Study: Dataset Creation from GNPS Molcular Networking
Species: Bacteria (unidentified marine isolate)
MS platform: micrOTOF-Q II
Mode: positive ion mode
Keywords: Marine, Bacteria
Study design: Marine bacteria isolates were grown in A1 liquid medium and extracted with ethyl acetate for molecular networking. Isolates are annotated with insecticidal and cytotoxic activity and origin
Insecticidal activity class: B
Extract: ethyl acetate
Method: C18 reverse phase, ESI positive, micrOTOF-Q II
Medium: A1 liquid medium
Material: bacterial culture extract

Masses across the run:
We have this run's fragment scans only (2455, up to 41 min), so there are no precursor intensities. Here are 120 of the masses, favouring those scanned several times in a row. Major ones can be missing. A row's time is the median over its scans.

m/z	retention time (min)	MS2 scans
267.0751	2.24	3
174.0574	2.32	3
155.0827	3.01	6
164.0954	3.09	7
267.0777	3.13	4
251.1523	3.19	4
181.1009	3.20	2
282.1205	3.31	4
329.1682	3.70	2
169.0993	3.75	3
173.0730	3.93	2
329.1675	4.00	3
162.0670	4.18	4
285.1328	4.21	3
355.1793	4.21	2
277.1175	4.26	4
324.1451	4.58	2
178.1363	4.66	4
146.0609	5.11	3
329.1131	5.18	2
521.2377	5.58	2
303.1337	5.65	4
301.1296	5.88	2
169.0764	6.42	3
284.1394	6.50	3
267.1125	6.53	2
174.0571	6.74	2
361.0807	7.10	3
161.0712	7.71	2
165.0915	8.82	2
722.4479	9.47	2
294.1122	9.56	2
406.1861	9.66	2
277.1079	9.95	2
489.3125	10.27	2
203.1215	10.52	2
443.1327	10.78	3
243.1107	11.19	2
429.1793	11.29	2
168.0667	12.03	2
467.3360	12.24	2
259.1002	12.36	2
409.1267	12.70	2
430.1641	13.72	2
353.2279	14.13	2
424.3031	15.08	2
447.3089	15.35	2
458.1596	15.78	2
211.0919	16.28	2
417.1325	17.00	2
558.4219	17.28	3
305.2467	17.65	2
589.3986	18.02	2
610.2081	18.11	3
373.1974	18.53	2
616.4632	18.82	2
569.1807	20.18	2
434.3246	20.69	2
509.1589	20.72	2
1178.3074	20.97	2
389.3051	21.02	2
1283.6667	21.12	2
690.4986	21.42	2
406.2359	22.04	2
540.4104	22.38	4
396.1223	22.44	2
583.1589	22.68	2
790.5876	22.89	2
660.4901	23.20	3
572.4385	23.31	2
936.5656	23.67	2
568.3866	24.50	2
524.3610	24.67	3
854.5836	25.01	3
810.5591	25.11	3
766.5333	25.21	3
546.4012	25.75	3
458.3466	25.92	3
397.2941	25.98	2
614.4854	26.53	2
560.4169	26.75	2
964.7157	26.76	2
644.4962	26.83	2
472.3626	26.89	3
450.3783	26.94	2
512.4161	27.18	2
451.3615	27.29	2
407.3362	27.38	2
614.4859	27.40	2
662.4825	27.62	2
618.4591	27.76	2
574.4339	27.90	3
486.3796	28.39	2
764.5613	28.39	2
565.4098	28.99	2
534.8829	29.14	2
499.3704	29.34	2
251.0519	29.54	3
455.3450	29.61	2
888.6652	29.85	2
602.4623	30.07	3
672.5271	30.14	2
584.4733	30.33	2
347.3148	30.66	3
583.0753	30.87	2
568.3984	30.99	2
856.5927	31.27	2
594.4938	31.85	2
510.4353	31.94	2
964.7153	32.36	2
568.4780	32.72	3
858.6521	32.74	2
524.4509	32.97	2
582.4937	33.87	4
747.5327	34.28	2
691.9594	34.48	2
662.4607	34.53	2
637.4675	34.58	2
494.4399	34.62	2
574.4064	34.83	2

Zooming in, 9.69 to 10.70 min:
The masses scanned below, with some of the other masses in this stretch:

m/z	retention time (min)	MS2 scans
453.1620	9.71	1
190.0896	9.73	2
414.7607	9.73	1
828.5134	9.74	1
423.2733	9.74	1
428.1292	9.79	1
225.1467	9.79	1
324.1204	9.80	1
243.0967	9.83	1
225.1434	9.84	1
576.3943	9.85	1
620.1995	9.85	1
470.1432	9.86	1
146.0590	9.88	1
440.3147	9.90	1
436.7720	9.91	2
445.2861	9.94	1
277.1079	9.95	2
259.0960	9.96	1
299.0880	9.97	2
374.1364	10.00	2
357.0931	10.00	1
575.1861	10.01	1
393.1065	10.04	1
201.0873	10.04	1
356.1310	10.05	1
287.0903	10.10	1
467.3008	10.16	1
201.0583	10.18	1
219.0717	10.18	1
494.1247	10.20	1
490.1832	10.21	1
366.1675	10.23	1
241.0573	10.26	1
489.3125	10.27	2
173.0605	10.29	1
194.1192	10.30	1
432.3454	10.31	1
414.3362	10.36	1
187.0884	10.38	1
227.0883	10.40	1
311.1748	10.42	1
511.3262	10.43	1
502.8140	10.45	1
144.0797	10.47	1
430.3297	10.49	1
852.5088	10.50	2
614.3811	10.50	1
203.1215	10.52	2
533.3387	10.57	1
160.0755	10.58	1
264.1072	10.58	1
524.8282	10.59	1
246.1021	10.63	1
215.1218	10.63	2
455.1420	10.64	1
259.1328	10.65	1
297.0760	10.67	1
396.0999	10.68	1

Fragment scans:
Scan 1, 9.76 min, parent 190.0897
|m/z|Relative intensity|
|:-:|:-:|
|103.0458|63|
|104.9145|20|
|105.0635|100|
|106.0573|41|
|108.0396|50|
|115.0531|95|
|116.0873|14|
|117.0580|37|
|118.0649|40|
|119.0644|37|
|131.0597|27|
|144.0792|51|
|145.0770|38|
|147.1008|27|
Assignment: Neutral losses: C2H2O3 to 116.0873.

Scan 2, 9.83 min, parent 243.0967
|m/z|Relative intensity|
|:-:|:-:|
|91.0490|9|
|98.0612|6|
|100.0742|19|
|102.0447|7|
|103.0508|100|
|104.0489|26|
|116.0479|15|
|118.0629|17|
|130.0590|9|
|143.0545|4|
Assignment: Tentative formulas, best first: C10H15N2O5+ 0.20. Fragments with one fitting formula: 98.0612 C5H8NO+.

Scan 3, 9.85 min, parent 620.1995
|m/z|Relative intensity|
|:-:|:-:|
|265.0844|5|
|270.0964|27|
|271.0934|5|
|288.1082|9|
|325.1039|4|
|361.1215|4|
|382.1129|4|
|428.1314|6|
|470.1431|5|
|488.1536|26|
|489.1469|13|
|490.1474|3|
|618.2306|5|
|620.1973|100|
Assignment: Tentative formulas, best first: C29H34NO14+ 0.24. Neutral losses: C5H8O4 to 488.1536.

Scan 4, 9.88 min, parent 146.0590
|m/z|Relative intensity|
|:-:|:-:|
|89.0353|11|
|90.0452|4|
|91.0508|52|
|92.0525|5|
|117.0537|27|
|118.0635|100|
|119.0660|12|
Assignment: Tentative composition C9H8NO+. The call may need more than this one scan. Some main peaks are unassigned, so the spectrum may be mixed.

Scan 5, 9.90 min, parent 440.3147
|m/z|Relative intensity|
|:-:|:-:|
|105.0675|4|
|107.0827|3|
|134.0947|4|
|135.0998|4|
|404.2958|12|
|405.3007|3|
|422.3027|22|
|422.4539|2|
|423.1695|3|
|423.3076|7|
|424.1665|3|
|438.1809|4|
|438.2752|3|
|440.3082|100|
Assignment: Tentative formulas, best first: C28H42NO3+ 0.90. If right, neutral C28H41NO3, [M+H]+. Under C28H42NO3+: peaks explained: 422.3027 C28H40NO2+, 404.2958 C28H38NO+, 135.0998 C6H15O3+, 134.0947 C9H12N+. Neutral losses: H2O to 422.3027.

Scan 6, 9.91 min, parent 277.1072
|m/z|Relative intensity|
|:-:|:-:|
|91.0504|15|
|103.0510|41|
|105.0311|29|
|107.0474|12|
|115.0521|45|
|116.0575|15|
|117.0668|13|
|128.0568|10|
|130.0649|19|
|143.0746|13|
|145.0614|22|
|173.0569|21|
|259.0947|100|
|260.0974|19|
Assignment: Neutral losses: H2O to 259.0947, C6H10O5 to 115.0521. Fragments with one fitting formula: 130.0649 C9H8N+. Commonly read as 130.0649 (indole methylene), though other structures fit.

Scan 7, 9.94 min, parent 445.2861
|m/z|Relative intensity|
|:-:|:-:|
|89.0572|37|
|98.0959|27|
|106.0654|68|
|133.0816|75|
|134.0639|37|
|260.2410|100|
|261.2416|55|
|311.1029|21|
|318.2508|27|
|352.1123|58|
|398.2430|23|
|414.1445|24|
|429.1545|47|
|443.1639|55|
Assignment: Fragments with one fitting formula: 106.0654 C7H8N+, 98.0959 C6H12N+.

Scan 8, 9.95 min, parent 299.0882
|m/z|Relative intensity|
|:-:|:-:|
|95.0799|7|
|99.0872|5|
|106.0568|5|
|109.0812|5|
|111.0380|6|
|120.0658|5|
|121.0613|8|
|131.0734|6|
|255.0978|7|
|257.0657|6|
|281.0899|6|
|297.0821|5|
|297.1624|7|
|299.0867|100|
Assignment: Neutral losses: CO2 to 255.0978.

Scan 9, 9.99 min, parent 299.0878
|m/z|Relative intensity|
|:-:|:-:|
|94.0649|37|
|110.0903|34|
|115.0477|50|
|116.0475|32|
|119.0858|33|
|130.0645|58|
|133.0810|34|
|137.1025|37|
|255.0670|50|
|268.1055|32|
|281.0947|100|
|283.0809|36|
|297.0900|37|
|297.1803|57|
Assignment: Fragments with one fitting formula: 94.0649 C6H8N+.

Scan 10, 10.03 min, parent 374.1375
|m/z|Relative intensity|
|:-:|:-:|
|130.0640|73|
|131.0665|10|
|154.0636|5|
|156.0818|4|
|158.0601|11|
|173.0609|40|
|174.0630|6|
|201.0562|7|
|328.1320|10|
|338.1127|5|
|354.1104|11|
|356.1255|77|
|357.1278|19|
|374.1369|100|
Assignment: Neutral losses: H2O to 356.1255, CH2O2 to 328.1320.

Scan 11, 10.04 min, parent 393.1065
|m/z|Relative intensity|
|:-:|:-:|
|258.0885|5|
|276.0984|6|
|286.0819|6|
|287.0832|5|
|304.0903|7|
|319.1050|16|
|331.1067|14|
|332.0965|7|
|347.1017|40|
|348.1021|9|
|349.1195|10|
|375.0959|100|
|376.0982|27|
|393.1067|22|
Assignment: Composition C21H17N2O6+; not identified further. Estimated probability 0.96.
Annotated peaks:
- 393.1067 = precursor
- 375.0959 = C21H15N2O5+ (loss of H2O)
- 349.1195 = C20H17N2O4+ (loss of CO2)
- 347.1017 = C20H15N2O4+ (loss of CH2O2)
- 331.1067 = C20H15N2O3+ (loss of CH2O3)
- 319.1050 = C19H15N2O3+ (loss of C2H2O3)
- 287.0832 = C18H11N2O2+
- 258.0885 = C18H12NO+

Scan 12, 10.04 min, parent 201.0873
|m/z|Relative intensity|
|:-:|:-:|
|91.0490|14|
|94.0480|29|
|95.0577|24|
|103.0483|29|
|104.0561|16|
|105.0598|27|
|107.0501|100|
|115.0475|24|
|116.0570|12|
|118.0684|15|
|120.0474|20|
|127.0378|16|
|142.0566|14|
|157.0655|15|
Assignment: Tentative formulas, best first: C8H13N2O4+ 0.17.

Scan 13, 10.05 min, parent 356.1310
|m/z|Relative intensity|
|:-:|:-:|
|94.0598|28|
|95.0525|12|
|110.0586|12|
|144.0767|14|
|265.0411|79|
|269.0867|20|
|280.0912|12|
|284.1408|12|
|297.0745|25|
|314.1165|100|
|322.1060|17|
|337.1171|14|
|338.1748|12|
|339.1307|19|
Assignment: Neutral losses: C2H2O to 314.1165.

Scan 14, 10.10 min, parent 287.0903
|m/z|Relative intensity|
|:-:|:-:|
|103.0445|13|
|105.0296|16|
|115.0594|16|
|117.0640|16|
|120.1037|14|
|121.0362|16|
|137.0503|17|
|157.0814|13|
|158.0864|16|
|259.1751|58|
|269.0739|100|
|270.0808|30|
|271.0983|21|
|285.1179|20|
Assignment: Fragments with one fitting formula: 117.0640 C4H9N2O2+.

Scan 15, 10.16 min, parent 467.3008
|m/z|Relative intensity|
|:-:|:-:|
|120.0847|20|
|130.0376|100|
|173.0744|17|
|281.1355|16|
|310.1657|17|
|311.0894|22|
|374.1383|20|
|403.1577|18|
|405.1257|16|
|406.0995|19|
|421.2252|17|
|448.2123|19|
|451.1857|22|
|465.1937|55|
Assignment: No annotation.

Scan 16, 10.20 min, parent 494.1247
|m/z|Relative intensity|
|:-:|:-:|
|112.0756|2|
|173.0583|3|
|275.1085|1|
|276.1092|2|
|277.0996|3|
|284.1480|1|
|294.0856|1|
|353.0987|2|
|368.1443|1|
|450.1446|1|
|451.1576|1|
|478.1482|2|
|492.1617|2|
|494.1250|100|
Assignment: Tentative formulas, best first: C24H25NNaO7S+ 0.09.

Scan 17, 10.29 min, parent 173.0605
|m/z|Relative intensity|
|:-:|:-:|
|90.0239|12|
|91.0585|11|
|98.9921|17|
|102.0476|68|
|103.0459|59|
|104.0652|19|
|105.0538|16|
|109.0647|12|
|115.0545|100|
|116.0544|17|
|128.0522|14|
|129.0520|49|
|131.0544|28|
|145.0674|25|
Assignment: Likely formula C11H8O2 ([M+H]+, ion C11H9O2+). Some main peaks are unassigned, so the spectrum may be mixed.

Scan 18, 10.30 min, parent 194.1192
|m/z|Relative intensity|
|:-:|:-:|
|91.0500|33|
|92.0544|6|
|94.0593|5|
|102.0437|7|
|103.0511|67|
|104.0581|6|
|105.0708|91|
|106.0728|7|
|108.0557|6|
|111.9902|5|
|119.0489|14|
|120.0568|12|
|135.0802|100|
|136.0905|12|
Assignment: Tentative composition C11H16NO2+. Estimated probability 0.75.
Annotated peaks:
- 135.0802 = C9H11O+ (loss of C2H5NO)
- 119.0489 = C8H7O+ (loss of C3H9NO)
- 105.0708 = C8H9+ (loss of C3H7NO2)

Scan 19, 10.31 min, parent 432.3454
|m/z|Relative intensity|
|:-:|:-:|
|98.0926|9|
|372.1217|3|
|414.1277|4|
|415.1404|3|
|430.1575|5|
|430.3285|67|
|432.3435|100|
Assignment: Tentative formulas, best first: C27H46NO3+ 0.10.

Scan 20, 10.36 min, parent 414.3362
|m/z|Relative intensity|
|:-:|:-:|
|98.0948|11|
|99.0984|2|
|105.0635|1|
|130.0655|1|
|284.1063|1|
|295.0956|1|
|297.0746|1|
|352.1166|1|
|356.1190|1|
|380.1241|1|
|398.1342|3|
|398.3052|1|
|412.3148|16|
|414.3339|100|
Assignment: Tentative composition C27H44NO2+.

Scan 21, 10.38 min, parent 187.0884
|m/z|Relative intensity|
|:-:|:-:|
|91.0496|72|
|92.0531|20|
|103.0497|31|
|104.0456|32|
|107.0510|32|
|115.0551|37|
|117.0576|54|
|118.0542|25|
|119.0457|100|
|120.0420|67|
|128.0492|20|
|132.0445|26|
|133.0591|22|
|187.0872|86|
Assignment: No confident match or formula.

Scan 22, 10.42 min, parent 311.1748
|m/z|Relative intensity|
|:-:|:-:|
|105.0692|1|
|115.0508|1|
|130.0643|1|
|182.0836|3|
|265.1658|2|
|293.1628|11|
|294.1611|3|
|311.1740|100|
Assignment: Likely formula C19H22N2O2 ([M+H]+, ion C19H23N2O2+). Estimated probability 0.95.
Possible structures for C19H22N2O2 [M+H]+ (probability):
- 17% O=C(O)CCCCCCCc1nccc2c1[nH]c1ccccc12 (in silico)
- 12% 9-cyclopenta[f]indazol-3-ylnonanoic acid, O=C(O)CCCCCCCCC1=NN=c2cc3c(cc21)=CC=C3
- 71% not listed
Annotated peaks:
- 311.1740 = precursor
- 293.1628 = C19H21N2O+ (loss of H2O)
- 265.1658 = C18H21N2+ (loss of CH2O2)
- 130.0643 = C9H8N+
- 115.0508 = C4H7N2O2+
- 105.0692 = C8H9+

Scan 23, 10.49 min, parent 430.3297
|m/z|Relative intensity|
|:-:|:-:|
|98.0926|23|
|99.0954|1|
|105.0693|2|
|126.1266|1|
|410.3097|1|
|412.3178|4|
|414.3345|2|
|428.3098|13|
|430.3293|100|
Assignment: Neutral losses: H2O to 412.3178. Fragments with one fitting formula: 126.1266 C8H16N+.

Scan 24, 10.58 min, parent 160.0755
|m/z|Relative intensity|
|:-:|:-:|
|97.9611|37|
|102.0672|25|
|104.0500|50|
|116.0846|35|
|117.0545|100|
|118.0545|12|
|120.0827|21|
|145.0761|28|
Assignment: Likely formula C10H9NO ([M+H]+, ion C10H10NO+). Some main peaks are unassigned, so the spectrum may be mixed.

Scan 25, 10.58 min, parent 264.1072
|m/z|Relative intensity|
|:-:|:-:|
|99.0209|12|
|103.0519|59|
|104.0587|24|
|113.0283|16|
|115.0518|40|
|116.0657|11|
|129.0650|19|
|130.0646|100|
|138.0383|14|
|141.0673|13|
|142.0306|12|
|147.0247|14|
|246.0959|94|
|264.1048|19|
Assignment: Neutral losses: H2O to 246.0959.

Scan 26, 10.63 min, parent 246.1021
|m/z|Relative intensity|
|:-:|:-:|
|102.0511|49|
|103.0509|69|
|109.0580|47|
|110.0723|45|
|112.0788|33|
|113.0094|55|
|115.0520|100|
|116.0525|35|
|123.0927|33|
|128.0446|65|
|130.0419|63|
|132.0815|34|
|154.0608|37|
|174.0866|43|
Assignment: Fragments with one fitting formula: 123.0927 C7H11N2+.

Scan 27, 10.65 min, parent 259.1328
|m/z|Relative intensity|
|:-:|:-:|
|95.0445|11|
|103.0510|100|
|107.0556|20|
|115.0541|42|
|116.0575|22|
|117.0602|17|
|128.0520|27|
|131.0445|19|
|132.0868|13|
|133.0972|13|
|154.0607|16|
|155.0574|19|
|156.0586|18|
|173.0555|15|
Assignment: Fragments with one fitting formula: 115.0541 C9H7+.

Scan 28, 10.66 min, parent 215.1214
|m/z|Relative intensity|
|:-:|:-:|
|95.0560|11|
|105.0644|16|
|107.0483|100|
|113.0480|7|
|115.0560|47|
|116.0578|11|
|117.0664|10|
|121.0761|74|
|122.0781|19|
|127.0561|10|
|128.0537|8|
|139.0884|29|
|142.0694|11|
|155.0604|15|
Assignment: Tentative formulas, best first: C10H19N2OS+ 0.11.

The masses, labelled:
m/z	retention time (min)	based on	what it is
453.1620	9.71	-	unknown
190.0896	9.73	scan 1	unknown
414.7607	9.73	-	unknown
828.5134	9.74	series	likely a PEG-type polymer or detergent, one of a series with steps of C2H4O
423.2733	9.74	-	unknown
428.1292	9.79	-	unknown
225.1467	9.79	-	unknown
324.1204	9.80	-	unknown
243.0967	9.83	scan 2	unknown
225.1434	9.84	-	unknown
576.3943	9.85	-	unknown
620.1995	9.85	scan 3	unknown
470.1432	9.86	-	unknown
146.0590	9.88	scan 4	tentatively C9H8NO+ (the spectrum may be mixed)
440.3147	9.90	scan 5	unknown
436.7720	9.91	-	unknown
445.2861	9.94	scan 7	unknown
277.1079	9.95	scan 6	unknown
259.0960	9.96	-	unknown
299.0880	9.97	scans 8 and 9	unknown
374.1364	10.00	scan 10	unknown
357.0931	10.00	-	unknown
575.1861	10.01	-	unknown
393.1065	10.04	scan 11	C21H17N2O6+
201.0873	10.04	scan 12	unknown
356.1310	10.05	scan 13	unknown
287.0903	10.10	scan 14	unknown
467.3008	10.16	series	likely a PEG-type polymer or detergent, one of a series with steps of C2H4O
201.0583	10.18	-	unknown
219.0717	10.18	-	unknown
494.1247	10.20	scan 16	unknown
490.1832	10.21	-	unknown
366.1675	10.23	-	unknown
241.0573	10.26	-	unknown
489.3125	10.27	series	likely a PEG-type polymer or detergent, one of a series with steps of C2H4O
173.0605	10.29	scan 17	probably C11H8O2 [M+H]+ (the spectrum may be mixed)
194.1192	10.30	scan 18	tentatively C11H16NO2+
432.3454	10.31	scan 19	unknown
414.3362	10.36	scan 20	tentatively C27H44NO2+
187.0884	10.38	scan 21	unknown
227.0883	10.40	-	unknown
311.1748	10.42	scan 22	probably C19H22N2O2 [M+H]+
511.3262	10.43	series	likely a PEG-type polymer or detergent, one of a series with steps of C2H4O
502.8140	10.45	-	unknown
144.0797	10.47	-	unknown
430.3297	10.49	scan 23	unknown
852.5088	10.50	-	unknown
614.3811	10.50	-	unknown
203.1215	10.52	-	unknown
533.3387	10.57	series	likely a PEG-type polymer or detergent, one of a series with steps of C2H4O
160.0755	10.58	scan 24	probably C10H9NO [M+H]+ (the spectrum may be mixed)
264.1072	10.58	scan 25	unknown
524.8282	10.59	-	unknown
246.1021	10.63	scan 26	unknown
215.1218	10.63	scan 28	unknown
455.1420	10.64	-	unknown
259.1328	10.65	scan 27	unknown
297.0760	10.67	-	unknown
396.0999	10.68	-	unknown